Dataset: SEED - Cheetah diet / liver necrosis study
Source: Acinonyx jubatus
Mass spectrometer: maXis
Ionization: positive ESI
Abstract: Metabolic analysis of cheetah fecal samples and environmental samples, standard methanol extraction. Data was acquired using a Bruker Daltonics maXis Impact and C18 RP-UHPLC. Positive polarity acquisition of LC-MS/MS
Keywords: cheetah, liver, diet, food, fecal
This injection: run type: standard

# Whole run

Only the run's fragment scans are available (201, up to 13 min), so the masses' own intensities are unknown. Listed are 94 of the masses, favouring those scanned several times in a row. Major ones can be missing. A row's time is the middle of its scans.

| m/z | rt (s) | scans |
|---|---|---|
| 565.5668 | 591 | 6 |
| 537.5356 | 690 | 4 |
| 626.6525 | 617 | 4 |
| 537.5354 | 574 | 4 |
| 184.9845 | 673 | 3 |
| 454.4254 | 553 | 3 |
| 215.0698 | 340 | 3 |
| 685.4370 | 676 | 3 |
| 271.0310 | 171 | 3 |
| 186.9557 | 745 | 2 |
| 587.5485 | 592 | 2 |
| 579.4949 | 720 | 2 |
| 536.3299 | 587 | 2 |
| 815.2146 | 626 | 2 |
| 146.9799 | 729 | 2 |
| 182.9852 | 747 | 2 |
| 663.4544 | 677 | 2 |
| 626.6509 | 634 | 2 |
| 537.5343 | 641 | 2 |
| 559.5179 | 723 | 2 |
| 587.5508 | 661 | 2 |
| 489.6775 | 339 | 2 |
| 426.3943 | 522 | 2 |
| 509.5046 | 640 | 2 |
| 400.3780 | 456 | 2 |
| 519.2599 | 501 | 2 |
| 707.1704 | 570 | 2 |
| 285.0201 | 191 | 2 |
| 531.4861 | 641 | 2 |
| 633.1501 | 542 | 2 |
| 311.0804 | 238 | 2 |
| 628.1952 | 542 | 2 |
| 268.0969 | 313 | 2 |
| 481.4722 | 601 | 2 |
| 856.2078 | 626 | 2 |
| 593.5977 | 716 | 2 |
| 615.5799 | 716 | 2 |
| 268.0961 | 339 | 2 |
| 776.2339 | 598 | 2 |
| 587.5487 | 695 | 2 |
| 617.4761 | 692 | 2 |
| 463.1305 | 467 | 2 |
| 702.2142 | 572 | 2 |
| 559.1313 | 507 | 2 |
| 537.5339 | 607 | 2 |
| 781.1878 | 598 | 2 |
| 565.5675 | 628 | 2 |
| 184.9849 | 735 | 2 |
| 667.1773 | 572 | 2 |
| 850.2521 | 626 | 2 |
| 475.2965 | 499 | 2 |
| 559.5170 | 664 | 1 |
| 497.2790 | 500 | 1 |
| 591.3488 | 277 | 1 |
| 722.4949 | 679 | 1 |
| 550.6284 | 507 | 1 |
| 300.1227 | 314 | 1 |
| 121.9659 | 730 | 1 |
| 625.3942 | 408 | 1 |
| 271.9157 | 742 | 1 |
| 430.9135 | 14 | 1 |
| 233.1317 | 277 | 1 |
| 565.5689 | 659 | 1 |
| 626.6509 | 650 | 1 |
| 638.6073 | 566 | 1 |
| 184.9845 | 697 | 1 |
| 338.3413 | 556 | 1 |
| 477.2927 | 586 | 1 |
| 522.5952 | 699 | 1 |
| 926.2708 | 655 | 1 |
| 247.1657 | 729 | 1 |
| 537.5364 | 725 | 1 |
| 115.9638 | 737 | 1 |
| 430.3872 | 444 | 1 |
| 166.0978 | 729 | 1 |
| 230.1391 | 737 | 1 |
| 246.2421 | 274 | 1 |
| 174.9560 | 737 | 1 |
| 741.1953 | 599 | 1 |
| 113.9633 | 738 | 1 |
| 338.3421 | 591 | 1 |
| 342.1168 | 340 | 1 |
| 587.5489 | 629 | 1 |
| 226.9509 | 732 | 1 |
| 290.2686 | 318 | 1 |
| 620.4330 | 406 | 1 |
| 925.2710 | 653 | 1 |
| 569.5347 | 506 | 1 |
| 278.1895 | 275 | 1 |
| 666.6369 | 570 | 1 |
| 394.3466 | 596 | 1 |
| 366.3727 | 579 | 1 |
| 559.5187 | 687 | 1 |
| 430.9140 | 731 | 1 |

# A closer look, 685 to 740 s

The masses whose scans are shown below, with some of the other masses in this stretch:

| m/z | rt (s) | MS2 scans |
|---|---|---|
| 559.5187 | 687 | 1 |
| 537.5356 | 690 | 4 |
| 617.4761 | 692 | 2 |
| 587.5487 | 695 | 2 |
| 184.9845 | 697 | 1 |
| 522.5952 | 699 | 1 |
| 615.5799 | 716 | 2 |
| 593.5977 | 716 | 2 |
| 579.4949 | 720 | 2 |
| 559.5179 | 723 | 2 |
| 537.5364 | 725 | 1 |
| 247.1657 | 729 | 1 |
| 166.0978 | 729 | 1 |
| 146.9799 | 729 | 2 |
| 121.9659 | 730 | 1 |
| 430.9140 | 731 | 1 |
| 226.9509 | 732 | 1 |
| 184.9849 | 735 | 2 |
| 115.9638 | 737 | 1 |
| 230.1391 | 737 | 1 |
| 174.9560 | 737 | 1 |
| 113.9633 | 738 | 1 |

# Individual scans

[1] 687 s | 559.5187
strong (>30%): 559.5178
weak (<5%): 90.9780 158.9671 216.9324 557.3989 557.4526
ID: Composition C34H68N2NaO2+; not identified further. Another ion of the same compound would help confirm this.

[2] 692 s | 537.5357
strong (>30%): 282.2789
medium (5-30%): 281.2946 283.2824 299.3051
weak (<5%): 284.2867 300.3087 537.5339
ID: [M+H]+ of C34H68N2O2; a weak lead is N-[2-(hexadecanoylamino)ethyl]hexadecanamide, CCCCCCCCCCCCCCCC(=O)NCCNC(=O)CCCCCCCCCCCCCCC or something close to it. Likely class: Fatty Acyls.
Peak assignments:
  537.5339 = precursor
  299.3051 = C18H39N2O+
  282.2789 = C18H36NO+
  281.2946 = C18H37N2+

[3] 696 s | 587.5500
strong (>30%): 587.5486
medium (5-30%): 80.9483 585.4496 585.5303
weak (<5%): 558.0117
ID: Reads as inorganic or metal-containing ion. This scan alone may not settle the call.

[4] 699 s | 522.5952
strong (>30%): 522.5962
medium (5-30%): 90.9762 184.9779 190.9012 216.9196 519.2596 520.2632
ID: Reads as inorganic or metal-containing ion.

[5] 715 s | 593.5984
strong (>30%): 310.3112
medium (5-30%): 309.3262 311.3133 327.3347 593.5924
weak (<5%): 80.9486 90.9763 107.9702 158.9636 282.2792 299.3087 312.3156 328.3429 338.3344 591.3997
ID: Ion formula probably C38H77N2O2+. This spectrum alone may not be enough to confirm it.
Possible structures for C38H76N2O2 [M+H]+ (probability):
  CCCCCCCCCCCCCCCCCC(=O)NCCNC(=O)CCCCCCCCCCCCCCCCC: 52%
  N-(2-aminoethyl)-N-octadecanoyloctadecanamide, CCCCCCCCCCCCCCCCCC(=O)N(CCN)C(=O)CCCCCCCCCCCCCCCCC: 3%
  something else: 45%
Peak assignments:
  593.5924 = precursor
  310.3112 = C20H40NO+
  309.3262 = C20H41N2+

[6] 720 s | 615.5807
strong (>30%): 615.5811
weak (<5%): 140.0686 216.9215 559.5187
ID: Reads as inorganic or metal-containing ion. This scan alone may not settle the call.

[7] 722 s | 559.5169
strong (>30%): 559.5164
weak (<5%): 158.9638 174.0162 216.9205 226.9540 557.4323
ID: Composition C34H68N2NaO2+; not identified further. Another ion of the same compound would help confirm this.

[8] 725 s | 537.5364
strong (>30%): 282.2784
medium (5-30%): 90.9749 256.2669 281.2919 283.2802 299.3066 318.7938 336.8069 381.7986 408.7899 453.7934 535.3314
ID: [M+H]+ of C34H68N2O2; a weak lead is N-[2-(hexadecanoylamino)ethyl]hexadecanamide, CCCCCCCCCCCCCCCC(=O)NCCNC(=O)CCCCCCCCCCCCCCC or something close to it. Likely class: Fatty Acyls.
Peak assignments:
  299.3066 = C18H39N2O+
  282.2784 = C18H36NO+

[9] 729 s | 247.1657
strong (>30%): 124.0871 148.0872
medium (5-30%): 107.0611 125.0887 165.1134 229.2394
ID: Ion formula probably C12H19N6+.
Peak assignments:
  165.1134 = C8H13N4+ (loss of C4H6N2)
  148.0872 = C8H10N3+ (loss of C4H9N3)
  124.0871 = C6H10N3+ (loss of C6H9N3)
  107.0611 = C6H7N2+ (loss of C6H12N4)

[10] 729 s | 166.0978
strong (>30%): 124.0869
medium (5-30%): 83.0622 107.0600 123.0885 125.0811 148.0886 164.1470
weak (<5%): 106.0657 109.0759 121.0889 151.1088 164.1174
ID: Likely formula C8H11N3O ([M+H]+, ion C8H12N3O+). This scan alone may not settle the call.
Peak assignments:
  124.0869 = C6H10N3+ (loss of C2H2O)
  107.0600 = C6H7N2+ (loss of C2H5NO)
  106.0657 = C7H8N+ (loss of CH4N2O)

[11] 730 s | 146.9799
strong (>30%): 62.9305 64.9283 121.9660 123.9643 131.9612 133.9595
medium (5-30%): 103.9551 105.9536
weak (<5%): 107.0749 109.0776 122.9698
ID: Reads as inorganic or metal-containing ion.

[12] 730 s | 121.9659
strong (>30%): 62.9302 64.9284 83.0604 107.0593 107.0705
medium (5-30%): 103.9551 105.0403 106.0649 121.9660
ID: Reads as inorganic or metal-containing ion.

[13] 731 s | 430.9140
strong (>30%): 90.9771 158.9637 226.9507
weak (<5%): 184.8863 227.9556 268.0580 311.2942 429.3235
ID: Reads as salt cluster ion.

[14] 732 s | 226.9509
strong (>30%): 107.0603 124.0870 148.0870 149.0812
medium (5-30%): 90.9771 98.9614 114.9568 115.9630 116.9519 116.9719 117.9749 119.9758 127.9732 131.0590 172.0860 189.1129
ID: Reads as salt cluster ion. This scan alone may not settle the call.

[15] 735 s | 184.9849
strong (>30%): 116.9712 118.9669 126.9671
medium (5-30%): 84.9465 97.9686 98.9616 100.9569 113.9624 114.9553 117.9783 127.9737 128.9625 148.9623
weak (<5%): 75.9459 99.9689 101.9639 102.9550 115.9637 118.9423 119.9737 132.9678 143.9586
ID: Reads as inorganic or metal-containing ion.

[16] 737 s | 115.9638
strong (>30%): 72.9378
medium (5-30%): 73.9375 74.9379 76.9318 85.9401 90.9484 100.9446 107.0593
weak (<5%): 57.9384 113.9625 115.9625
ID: Reads as inorganic or metal-containing ion.

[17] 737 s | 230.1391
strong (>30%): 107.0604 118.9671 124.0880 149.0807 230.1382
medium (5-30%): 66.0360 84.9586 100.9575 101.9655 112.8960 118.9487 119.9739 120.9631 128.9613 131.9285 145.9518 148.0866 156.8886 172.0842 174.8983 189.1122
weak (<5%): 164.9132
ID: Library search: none. No confident formula. Low-mass fragments fit 148.0866 C8H10N3+, 107.0604 C6H7N2+.

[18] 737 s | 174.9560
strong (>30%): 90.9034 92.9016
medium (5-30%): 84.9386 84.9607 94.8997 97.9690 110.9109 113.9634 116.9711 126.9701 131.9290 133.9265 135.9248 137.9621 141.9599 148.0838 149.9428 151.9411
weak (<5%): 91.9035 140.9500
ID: Reads as inorganic or metal-containing ion.

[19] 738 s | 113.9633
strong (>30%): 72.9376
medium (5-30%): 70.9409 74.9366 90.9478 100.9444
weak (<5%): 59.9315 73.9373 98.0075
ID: Reads as inorganic or metal-containing ion.

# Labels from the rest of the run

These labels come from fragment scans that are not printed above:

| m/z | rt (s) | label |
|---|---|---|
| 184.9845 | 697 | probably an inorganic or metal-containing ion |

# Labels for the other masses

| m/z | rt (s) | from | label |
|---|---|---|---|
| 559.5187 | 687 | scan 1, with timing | probably [M+Na]+ of the molecule that gives 537.5356 (tentatively N-[2-(hexadecanoylamino)ethyl]hexadecanamide or an isomer), usually a lab contaminant |
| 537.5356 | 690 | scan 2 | tentatively N-[2-(hexadecanoylamino)ethyl]hexadecanamide or an isomer, C34H68N2O2 [M+H]+, usually a lab contaminant |
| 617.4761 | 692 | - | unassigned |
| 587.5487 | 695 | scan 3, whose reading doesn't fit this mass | unassigned |
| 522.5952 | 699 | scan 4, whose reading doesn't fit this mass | unassigned |
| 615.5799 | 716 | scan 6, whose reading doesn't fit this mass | unassigned |
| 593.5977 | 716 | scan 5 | tentatively C38H77N2O2+ |
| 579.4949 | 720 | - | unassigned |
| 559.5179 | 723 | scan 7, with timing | probably [M+Na]+ of the molecule that gives 537.5364 (tentatively N-[2-(hexadecanoylamino)ethyl]hexadecanamide or an isomer), usually a lab contaminant |
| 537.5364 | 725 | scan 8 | tentatively N-[2-(hexadecanoylamino)ethyl]hexadecanamide or an isomer, C34H68N2O2 [M+H]+, usually a lab contaminant |
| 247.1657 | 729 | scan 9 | tentatively C12H19N6+ |
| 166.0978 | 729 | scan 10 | probably C8H11N3O [M+H]+ |
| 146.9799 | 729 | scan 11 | probably an inorganic or metal-containing ion |
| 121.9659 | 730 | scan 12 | probably an inorganic or metal-containing ion |
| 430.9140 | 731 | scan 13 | probably a salt cluster ion |
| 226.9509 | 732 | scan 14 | probably a salt cluster ion |
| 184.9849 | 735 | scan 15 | probably an inorganic or metal-containing ion |
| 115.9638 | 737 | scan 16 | probably an inorganic or metal-containing ion |
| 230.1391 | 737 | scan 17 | unassigned |
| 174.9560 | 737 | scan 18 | probably an inorganic or metal-containing ion |
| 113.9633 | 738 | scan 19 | probably an inorganic or metal-containing ion |

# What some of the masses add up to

- At 690 s, 2 masses probably come from one molecule, tentatively N-[2-(hexadecanoylamino)ethyl]hexadecanamide or an isomer (C34H68N2O2), usually a lab contaminant: 537.5356 [M+H]+ and 559.5187 [M+Na]+.
- At 725 s, 2 masses probably come from one molecule, tentatively N-[2-(hexadecanoylamino)ethyl]hexadecanamide or an isomer (C34H68N2O2), usually a lab contaminant: 537.5364 [M+H]+ and 559.5179 [M+Na]+.